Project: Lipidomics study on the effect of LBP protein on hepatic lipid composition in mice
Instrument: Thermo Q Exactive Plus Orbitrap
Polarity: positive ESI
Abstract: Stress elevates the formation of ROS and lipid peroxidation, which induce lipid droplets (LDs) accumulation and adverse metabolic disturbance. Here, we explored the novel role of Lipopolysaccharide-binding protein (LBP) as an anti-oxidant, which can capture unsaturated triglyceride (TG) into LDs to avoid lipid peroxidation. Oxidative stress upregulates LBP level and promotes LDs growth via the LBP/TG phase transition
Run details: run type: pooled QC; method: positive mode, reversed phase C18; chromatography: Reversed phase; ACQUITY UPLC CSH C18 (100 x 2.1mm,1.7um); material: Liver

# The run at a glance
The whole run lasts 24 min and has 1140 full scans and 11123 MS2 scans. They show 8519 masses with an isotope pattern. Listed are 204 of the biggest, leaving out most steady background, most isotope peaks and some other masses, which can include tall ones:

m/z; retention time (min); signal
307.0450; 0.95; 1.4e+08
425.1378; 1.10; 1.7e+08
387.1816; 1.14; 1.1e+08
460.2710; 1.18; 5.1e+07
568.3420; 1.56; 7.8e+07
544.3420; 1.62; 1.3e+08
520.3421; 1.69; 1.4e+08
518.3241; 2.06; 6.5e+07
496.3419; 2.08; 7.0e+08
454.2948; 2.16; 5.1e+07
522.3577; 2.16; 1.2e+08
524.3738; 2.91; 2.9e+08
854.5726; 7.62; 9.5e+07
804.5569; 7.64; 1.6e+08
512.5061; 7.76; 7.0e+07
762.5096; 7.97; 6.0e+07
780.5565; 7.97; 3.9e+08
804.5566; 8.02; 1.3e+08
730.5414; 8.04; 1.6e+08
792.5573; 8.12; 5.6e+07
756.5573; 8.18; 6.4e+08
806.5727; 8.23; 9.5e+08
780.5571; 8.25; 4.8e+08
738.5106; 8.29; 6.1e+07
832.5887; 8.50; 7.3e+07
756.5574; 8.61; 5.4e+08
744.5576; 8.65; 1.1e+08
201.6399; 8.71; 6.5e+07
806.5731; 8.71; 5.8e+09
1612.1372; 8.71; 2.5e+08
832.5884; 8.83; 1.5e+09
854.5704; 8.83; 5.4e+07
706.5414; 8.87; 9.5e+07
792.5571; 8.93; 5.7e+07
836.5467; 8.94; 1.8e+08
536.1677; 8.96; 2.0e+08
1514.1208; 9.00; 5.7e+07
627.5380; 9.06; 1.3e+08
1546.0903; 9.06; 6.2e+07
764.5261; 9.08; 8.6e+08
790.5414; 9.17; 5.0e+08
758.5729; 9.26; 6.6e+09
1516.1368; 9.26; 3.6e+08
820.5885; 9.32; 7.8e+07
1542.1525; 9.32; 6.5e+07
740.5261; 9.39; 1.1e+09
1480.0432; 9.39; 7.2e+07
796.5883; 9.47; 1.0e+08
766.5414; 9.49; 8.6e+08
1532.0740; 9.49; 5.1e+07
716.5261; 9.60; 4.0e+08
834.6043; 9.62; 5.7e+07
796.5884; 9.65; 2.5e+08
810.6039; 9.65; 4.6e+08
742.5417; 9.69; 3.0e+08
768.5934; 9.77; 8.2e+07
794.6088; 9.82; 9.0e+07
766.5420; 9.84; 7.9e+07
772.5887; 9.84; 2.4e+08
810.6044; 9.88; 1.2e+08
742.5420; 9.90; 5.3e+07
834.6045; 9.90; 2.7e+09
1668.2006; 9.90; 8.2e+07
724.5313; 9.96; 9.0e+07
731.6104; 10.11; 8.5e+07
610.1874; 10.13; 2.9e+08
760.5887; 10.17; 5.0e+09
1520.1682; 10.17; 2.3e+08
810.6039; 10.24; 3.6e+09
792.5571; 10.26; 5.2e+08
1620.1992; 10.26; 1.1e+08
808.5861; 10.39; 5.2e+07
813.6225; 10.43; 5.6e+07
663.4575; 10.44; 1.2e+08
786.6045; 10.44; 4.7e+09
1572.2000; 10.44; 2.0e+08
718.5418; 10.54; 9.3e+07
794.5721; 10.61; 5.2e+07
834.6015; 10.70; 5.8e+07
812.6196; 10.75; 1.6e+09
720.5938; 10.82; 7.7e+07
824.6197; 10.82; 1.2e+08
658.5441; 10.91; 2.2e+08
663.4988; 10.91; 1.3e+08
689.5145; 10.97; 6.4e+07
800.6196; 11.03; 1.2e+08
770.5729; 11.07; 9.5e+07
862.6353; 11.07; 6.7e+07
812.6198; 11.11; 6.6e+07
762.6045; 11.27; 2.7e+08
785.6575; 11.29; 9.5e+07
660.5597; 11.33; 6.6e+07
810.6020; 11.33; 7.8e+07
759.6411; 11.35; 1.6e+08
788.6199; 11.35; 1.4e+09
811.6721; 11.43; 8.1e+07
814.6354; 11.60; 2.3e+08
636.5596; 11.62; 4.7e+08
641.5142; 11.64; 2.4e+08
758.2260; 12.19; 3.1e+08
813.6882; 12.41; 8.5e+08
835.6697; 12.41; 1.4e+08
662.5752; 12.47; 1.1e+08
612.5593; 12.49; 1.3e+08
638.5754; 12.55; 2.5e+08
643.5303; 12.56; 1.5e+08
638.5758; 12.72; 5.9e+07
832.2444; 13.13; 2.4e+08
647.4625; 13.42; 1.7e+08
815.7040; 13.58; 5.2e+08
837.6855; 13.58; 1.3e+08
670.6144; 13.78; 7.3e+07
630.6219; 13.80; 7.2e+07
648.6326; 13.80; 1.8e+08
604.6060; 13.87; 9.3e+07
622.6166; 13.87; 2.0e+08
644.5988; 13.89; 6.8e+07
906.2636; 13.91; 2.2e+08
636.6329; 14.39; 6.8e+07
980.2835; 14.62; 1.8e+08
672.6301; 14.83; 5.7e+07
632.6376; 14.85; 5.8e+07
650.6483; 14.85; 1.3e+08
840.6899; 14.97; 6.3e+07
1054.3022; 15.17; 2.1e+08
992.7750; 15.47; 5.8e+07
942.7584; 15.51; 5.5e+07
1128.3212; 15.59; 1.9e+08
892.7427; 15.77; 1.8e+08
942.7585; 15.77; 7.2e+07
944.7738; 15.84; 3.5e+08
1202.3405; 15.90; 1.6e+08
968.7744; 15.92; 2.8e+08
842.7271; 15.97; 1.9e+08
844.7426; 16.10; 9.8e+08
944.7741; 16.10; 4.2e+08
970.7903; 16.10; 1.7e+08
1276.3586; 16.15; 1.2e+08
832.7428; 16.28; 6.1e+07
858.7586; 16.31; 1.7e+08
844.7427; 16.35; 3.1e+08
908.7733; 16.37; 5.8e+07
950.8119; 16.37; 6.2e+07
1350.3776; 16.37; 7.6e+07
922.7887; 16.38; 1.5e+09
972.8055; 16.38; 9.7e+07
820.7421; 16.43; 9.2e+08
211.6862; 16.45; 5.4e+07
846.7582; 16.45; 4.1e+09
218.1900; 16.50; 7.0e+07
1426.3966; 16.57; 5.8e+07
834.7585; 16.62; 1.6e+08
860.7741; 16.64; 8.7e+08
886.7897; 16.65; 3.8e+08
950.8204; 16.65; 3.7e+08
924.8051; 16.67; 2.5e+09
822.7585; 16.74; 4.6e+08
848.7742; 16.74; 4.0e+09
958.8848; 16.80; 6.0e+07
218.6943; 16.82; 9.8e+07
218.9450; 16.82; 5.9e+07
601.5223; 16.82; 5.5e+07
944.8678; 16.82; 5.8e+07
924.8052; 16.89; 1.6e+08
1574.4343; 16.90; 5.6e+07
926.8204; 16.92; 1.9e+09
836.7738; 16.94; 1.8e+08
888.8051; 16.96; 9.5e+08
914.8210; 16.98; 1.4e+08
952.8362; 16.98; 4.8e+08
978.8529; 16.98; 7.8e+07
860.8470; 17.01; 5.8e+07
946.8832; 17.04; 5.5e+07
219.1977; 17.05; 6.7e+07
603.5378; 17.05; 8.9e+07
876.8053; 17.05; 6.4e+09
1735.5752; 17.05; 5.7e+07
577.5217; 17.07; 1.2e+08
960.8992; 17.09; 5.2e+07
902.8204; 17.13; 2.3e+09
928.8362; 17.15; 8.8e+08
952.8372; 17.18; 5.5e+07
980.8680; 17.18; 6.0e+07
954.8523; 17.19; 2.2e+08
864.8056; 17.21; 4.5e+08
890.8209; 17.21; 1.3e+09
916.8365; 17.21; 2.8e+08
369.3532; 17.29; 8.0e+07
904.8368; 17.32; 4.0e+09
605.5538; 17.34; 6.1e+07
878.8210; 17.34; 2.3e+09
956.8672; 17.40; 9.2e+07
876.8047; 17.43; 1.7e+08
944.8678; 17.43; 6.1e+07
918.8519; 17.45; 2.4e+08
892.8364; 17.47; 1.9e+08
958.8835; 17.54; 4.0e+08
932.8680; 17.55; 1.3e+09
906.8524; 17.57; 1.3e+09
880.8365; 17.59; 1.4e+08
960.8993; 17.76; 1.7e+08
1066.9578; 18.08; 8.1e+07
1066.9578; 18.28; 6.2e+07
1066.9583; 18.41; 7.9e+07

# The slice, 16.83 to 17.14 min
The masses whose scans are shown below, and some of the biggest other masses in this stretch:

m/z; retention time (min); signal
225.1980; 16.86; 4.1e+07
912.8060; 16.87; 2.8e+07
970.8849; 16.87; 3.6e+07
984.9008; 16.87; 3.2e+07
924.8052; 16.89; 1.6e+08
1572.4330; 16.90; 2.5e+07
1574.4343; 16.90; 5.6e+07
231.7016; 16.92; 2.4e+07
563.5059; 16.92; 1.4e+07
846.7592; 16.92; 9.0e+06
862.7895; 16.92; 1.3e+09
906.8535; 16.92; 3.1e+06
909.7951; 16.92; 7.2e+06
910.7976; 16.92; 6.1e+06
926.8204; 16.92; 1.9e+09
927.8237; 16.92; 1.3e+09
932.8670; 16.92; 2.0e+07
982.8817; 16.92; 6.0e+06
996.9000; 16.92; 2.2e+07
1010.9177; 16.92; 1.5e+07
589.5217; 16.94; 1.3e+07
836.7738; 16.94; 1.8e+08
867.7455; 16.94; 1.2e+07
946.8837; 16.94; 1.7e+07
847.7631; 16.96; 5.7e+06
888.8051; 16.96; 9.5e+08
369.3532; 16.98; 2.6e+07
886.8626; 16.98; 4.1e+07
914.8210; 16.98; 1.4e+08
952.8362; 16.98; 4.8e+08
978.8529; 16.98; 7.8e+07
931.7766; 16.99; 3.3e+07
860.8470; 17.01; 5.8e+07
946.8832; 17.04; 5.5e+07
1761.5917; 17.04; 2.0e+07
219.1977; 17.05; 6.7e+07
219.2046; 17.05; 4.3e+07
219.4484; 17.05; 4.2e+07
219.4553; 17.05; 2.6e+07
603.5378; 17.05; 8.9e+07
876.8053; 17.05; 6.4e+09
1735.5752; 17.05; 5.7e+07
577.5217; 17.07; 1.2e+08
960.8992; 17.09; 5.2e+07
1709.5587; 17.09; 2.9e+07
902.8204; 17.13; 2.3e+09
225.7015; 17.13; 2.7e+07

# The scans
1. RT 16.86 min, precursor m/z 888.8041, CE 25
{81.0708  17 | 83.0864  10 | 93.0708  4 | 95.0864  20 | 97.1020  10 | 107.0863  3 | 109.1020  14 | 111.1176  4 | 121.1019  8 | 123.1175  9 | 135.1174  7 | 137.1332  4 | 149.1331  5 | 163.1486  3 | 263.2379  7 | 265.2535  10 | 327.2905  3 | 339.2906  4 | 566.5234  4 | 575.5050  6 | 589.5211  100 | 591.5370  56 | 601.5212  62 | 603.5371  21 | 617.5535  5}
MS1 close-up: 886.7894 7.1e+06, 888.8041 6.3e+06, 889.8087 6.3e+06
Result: triacylglycerol; TG 53:3; C56H102O6; [M+NH4]+.
Peak assignments:
  m/z 81.0708 C6H9+
  m/z 83.0864 C6H11+
  m/z 95.0864 C7H11+
  m/z 97.1020 C7H13+
  m/z 109.1020 C8H13+
  m/z 111.1176 C8H15+
  m/z 121.1019 C9H13+
  m/z 123.1175 C9H15+
  m/z 135.1174 C10H15+
  m/z 137.1332 C10H17+
  m/z 149.1331 C11H17+
  m/z 617.5535 C40H73O4+

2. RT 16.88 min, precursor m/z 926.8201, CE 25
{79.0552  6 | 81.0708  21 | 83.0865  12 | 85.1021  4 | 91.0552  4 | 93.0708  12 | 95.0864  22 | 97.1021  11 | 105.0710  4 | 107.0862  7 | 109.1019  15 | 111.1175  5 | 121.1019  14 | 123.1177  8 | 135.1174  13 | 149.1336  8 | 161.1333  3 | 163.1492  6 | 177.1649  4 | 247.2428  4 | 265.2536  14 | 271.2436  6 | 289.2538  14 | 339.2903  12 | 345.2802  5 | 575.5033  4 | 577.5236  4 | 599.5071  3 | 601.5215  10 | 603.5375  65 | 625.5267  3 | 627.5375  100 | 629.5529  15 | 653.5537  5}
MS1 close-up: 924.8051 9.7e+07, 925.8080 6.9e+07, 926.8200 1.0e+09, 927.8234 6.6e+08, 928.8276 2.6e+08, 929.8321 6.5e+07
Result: Lipid: TG 56:5 (C59H104O6, [M+NH4]+).
Peak assignments:
  m/z 79.0552 C6H7+
  m/z 81.0708 C6H9+
  m/z 83.0865 C6H11+
  m/z 93.0708 C7H9+
  m/z 95.0864 C7H11+
  m/z 97.1021 C7H13+
  m/z 107.0862 C8H11+
  m/z 109.1019 C8H13+
  m/z 111.1175 C8H15+
  m/z 121.1019 C9H13+
  m/z 123.1177 C9H15+
  m/z 135.1174 C10H15+
  m/z 149.1336 C11H17+
  m/z 163.1492 C12H19+
  m/z 271.2436 C20H31+
  m/z 577.5236 C37H69O4+
  m/z 603.5375 C39H71O4+
  m/z 627.5375 C41H71O4+
  m/z 653.5537 C43H73O4+

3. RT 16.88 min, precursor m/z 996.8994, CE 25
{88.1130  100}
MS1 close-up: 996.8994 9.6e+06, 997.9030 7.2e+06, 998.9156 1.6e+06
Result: Ion formula probably C64H118NO6+. Estimated probability 0.82.

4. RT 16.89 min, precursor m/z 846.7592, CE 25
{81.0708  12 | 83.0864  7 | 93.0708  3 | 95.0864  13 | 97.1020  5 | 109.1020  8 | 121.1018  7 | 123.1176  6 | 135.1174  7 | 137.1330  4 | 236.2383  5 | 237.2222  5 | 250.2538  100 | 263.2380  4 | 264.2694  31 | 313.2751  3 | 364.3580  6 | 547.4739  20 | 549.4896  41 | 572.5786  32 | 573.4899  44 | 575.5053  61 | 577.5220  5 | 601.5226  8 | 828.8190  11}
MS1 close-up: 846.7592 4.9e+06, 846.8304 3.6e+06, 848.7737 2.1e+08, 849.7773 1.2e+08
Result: Level 3: TG 50:3 | C53H96O6 | [M+NH4]+.
Peak assignments:
  m/z 81.0708 C6H9+
  m/z 83.0864 C6H11+
  m/z 95.0864 C7H11+
  m/z 97.1020 C7H13+
  m/z 109.1020 C8H13+
  m/z 121.1018 C9H13+
  m/z 123.1176 C9H15+
  m/z 135.1174 C10H15+
  m/z 577.5220 C37H69O4+
  m/z 601.5226 C39H69O4+

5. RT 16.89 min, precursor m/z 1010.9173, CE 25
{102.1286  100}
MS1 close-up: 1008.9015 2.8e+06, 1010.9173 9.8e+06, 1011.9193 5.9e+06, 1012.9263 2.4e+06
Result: Ion formula probably C65H120NO6+. A better scan would help confirm this. Estimated probability 0.70.

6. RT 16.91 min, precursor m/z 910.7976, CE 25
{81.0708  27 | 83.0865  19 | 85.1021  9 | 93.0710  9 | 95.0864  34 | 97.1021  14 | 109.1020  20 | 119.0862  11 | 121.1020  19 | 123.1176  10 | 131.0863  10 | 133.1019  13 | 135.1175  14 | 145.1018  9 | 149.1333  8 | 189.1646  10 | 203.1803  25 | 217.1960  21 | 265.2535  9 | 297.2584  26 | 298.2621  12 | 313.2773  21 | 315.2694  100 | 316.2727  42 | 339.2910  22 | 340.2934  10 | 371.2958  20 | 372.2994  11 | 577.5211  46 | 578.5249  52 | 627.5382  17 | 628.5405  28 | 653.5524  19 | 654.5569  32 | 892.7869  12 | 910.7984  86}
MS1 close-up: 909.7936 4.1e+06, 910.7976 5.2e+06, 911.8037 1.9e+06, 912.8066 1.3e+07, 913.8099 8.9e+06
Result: Ion formula probably C59H105O6+. What was isolated is the M+1 isotope of that ion.

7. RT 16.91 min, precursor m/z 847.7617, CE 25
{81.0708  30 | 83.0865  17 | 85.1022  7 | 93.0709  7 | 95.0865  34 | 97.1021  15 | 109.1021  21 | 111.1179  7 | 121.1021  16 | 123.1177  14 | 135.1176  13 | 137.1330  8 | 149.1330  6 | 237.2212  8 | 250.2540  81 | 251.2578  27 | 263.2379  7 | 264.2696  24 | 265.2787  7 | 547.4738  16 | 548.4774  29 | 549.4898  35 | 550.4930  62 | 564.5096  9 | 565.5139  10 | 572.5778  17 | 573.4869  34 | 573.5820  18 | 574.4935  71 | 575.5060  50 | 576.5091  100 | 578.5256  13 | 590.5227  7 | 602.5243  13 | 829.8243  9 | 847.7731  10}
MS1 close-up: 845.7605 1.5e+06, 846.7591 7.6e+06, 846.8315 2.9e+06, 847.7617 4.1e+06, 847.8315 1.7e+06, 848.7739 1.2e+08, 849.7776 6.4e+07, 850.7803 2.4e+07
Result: The ion is C53H100NO6+. What was isolated is the M+1 isotope of that ion.

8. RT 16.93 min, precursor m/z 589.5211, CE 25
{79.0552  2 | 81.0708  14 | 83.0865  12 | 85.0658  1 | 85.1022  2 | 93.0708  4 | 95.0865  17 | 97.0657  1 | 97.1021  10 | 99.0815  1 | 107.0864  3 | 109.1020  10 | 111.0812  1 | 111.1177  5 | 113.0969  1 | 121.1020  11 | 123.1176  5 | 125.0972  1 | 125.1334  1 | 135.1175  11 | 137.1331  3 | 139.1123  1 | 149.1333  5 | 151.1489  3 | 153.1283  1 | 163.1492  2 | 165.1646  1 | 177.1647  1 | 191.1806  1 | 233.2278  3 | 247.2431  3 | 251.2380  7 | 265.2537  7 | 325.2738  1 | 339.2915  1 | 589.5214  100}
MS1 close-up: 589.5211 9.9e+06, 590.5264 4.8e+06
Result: Ion formula probably C38H69O4+.
Peak assignments:
  m/z 79.0552 C6H7+
  m/z 81.0708 C6H9+
  m/z 83.0865 C6H11+
  m/z 85.0658 C5H9O+
  m/z 85.1022 C6H13+
  m/z 93.0708 C7H9+
  m/z 95.0865 C7H11+
  m/z 97.0657 C6H9O+
  m/z 97.1021 C7H13+
  m/z 99.0815 C6H11O+
  m/z 107.0864 C8H11+
  m/z 109.1020 C8H13+
  m/z 111.0812 C7H11O+
  m/z 111.1177 C8H15+
  m/z 121.1020 C9H13+
  m/z 123.1176 C9H15+
  m/z 125.0972 C8H13O+
  m/z 125.1334 C9H17+
  m/z 135.1175 C10H15+
  m/z 137.1331 C10H17+
  m/z 139.1123 C9H15O+
  m/z 149.1333 C11H17+
  m/z 151.1489 C11H19+
  m/z 153.1283 C10H17O+
  m/z 163.1492 C12H19+
  m/z 165.1646 C12H21+
  m/z 177.1647 C13H21+
  m/z 233.2278 C17H29+
  m/z 247.2431 C18H31+
  m/z 339.2915 C21H39O3+
  m/z 589.5214 C38H69O4+ precursor

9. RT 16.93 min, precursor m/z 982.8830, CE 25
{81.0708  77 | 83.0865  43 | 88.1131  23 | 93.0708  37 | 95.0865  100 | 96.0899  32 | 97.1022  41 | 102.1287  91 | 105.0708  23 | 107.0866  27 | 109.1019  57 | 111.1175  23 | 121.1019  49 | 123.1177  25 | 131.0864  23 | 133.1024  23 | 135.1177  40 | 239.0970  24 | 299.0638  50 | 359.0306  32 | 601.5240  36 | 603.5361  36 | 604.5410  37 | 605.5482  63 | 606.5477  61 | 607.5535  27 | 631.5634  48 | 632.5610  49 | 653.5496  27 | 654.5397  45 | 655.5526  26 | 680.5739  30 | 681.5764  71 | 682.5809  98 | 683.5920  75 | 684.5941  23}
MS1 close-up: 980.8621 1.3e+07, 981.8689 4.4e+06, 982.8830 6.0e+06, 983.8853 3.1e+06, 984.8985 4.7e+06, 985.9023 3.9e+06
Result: The ion is C63H116NO6+. Estimated probability 0.90. Likely class: Glycerolipids.
Peak assignments:
  m/z 81.0708 C6H9+
  m/z 83.0865 C6H11+
  m/z 93.0708 C7H9+
  m/z 95.0865 C7H11+
  m/z 97.1022 C7H13+
  m/z 105.0708 C8H9+
  m/z 107.0866 C8H11+
  m/z 109.1019 C8H13+
  m/z 111.1175 C8H15+
  m/z 121.1019 C9H13+
  m/z 123.1177 C9H15+
  m/z 131.0864 C10H11+
  m/z 133.1024 C10H13+
  m/z 135.1177 C10H15+
  m/z 239.0970 C15H13NO2+•
  m/z 601.5240 C39H69O4+
  m/z 681.5764 C44H75NO4+•
  m/z 682.5809 C44H76NO4+
  m/z 683.5920 C44H77NO4+•

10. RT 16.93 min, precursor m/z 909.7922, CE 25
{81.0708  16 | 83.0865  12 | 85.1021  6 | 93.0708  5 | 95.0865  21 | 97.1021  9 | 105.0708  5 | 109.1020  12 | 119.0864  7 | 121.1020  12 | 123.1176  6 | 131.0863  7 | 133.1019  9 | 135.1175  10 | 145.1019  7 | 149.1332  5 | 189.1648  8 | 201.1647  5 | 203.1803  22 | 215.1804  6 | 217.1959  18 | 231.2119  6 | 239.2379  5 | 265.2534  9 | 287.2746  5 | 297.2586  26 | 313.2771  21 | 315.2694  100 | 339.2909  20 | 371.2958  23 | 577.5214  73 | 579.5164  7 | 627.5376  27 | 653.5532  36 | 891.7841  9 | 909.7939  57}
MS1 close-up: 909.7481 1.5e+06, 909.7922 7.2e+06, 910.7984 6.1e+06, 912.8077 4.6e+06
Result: Appears at about the same time as scan 2, and together they fit one molecule, C59H104O6, as [M+NH4]+ there and [M+H]+ here. So this ion is probably C59H105O6+.

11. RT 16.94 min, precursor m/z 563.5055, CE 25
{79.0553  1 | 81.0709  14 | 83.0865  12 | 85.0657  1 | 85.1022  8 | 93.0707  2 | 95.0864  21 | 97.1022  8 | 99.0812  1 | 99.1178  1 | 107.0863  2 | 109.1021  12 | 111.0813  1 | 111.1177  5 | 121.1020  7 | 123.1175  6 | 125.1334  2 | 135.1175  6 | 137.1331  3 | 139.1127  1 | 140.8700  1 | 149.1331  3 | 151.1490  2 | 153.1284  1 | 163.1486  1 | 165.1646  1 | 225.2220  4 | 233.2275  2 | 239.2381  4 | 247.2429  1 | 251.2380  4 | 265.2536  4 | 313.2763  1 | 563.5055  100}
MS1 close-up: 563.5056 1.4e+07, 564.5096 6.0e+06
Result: Likely formula C36H68O5 ([M+H-H2O]+, ion C36H67O4+). Estimated probability 0.94. Likely class: Glycerolipids.
Peak assignments:
  m/z 79.0553 C6H7+
  m/z 81.0709 C6H9+
  m/z 83.0865 C6H11+
  m/z 85.1022 C6H13+
  m/z 93.0707 C7H9+
  m/z 95.0864 C7H11+
  m/z 97.1022 C7H13+
  m/z 107.0863 C8H11+
  m/z 109.1021 C8H13+
  m/z 111.0813 C7H11O+
  m/z 111.1177 C8H15+
  m/z 121.1020 C9H13+
  m/z 123.1175 C9H15+
  m/z 125.1334 C9H17+
  m/z 135.1175 C10H15+
  m/z 137.1331 C10H17+
  m/z 149.1331 C11H17+
  m/z 151.1490 C11H19+
  m/z 163.1486 C12H19+
  m/z 165.1646 C12H21+
  m/z 233.2275 C17H29+
  m/z 239.2381 C16H31O+
  m/z 563.5055 C36H67O4+ precursor

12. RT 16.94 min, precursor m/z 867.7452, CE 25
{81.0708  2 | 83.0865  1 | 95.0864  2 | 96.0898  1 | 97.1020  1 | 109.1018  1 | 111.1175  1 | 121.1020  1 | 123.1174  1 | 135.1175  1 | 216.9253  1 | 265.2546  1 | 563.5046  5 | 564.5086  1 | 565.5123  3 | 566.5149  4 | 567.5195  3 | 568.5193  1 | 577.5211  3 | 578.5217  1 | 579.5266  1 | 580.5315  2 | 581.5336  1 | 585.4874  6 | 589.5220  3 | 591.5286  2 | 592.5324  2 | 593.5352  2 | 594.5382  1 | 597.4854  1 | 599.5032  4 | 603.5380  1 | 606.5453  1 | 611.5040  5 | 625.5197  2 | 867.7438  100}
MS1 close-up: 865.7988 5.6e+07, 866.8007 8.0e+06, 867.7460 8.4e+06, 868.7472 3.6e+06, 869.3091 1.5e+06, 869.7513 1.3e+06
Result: Ion formula probably C54H100NaO6+. Estimated probability 0.76. Likely class: Glycerolipids.
Peak assignments:
  m/z 81.0708 C6H9+
  m/z 83.0865 C6H11+
  m/z 95.0864 C7H11+
  m/z 97.1020 C7H13+
  m/z 109.1018 C8H13+
  m/z 111.1175 C8H15+
  m/z 121.1020 C9H13+
  m/z 123.1174 C9H15+
  m/z 135.1175 C10H15+
  m/z 265.2546 C18H33O+
  m/z 563.5046 C34H68NaO4+
  m/z 567.5195 C39H67O2+
  m/z 577.5211 C35H70NaO4+
  m/z 611.5040 C38H68NaO4+
  m/z 625.5197 C39H70NaO4+
  m/z 867.7438 C54H100NaO6+ precursor

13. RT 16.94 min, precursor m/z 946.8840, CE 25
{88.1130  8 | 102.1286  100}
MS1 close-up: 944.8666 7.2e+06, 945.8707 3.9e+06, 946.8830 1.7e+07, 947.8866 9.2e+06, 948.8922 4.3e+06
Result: Ion formula probably C60H116NO6+. Estimated probability 0.83.

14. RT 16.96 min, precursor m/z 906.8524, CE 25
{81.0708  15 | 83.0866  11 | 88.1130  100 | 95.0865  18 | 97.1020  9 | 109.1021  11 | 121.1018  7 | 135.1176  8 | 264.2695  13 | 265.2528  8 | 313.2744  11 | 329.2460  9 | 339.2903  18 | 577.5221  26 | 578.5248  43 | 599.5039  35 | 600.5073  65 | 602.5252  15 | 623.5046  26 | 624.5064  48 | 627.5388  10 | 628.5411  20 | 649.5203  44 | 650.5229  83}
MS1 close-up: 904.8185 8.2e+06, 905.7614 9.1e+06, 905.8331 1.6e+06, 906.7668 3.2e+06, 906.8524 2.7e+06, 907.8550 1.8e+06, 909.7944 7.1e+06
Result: Ion formula probably C57H112NO6+. The spectrum may be mixed.

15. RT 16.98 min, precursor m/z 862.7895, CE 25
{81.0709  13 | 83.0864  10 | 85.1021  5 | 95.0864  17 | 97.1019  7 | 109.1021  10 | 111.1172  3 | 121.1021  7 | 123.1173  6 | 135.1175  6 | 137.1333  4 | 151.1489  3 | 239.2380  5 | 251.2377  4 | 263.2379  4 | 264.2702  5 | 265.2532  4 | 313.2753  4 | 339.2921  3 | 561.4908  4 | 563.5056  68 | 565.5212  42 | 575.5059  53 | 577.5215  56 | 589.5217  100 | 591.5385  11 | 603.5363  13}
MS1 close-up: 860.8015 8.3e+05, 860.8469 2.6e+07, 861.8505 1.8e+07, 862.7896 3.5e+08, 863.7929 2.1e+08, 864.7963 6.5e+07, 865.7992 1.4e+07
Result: Level 3: TG 51:2 | C54H100O6 | [M+NH4]+.
Peak assignments:
  m/z 81.0709 C6H9+
  m/z 83.0864 C6H11+
  m/z 85.1021 C6H13+
  m/z 95.0864 C7H11+
  m/z 97.1019 C7H13+
  m/z 109.1021 C8H13+
  m/z 121.1021 C9H13+
  m/z 123.1173 C9H15+
  m/z 135.1175 C10H15+
  m/z 264.2702 C18H34N+
  m/z 561.4908 C36H65O4+
  m/z 589.5217 C38H69O4+
  m/z 591.5385 C38H71O4+

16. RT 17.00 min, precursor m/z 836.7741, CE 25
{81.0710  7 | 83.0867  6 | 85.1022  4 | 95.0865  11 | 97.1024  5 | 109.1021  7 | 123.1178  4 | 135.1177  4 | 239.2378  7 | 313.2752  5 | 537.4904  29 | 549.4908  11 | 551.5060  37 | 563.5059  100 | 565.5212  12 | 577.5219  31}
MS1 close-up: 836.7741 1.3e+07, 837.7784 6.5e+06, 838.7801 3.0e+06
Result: triacylglycerol; TG 49:1; C52H98O6; [M+NH4]+.
Peak assignments:
  m/z 81.0710 C6H9+
  m/z 83.0867 C6H11+
  m/z 85.1022 C6H13+
  m/z 95.0865 C7H11+
  m/z 97.1024 C7H13+
  m/z 109.1021 C8H13+
  m/z 123.1178 C9H15+
  m/z 313.2752 C19H37O3+
  m/z 537.4904 C34H65O4+
  m/z 549.4908 C35H65O4+
  m/z 551.5060 C35H67O4+
  m/z 563.5059 C36H67O4+
  m/z 577.5219 C37H69O4+

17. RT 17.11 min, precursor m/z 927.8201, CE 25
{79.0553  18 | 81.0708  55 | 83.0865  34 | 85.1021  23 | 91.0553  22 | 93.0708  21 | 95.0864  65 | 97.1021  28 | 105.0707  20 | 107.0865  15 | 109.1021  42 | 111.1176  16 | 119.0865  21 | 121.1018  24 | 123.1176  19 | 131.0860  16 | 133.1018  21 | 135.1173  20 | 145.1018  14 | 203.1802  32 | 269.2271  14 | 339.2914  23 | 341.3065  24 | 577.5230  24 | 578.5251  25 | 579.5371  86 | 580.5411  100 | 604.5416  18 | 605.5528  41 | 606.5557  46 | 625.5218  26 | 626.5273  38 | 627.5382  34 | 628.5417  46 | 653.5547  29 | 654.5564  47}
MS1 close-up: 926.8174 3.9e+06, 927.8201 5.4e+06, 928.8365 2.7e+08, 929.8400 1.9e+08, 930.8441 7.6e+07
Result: The ion is C59H108NO6+. Estimated probability 0.98. Likely class: Glycerolipids. What was isolated is the M+1 isotope of that ion.

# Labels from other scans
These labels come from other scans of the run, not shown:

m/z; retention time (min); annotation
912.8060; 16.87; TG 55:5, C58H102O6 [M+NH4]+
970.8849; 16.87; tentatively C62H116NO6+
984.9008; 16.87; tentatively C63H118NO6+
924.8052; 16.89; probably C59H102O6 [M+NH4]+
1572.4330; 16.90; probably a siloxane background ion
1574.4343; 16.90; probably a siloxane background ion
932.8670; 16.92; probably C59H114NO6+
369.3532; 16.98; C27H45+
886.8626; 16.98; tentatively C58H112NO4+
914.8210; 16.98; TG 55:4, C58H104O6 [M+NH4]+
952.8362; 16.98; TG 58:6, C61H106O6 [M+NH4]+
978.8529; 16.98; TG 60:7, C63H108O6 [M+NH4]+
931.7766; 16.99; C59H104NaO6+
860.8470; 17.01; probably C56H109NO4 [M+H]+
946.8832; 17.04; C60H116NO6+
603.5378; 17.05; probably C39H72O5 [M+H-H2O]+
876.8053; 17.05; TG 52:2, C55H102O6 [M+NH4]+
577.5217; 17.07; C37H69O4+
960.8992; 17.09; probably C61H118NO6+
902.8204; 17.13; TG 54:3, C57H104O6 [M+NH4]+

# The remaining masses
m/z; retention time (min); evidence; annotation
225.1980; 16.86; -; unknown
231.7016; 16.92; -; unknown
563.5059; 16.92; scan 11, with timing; C36H67O4+, probably an in-source fragment of the molecule that gives 836.7738 (TG 49:1)
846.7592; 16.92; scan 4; TG 50:3, C53H96O6 [M+NH4]+
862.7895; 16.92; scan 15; TG 51:2, C54H100O6 [M+NH4]+
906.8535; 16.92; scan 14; tentatively C57H112NO6+ (the spectrum may be mixed)
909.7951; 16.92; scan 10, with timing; probably [M+H]+ of the molecule that gives 926.8204 (TG 56:5)
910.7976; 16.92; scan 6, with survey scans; probably an isotope peak of 909.7951
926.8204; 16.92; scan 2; TG 56:5, C59H104O6 [M+NH4]+
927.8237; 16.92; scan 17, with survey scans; probably an isotope peak of 926.8204
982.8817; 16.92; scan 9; C63H116NO6+
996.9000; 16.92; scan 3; tentatively C64H118NO6+
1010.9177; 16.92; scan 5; tentatively C65H120NO6+
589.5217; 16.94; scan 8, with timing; C38H69O4+, probably an in-source fragment of the molecule that gives 862.7895 (TG 51:2)
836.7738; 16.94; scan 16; TG 49:1, C52H98O6 [M+NH4]+
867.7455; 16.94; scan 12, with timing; probably [M+Na]+ of the molecule that gives 862.7895 (TG 51:2)
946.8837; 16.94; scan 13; tentatively C60H116NO6+
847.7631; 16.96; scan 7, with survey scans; probably an isotope peak of 846.7592
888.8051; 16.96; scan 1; TG 53:3, C56H102O6 [M+NH4]+
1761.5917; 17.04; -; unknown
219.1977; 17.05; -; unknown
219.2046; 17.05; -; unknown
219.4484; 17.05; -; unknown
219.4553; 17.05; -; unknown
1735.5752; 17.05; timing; probably [2M+NH4]+ of the molecule that gives 876.8053 (TG 52:2)
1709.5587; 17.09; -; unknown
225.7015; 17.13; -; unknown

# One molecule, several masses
- At 16.92 min, 2 masses probably come from one molecule, TG 56:5 (C59H104O6): 926.8204 [M+NH4]+ and 909.7951 [M+H]+.
- At 16.92 min, 3 masses probably come from one molecule, TG 51:2 (C54H100O6): 862.7895 [M+NH4]+, 867.7455 [M+Na]+ and 589.5217 fragment.
- At 16.94 min, 2 masses probably come from one molecule, TG 49:1 (C52H98O6): 836.7738 [M+NH4]+ and 563.5059 fragment.
- At 17.05 min, 2 masses probably come from one molecule, TG 52:2 (C55H102O6): 876.8053 [M+NH4]+ and 1735.5752 [2M+NH4]+.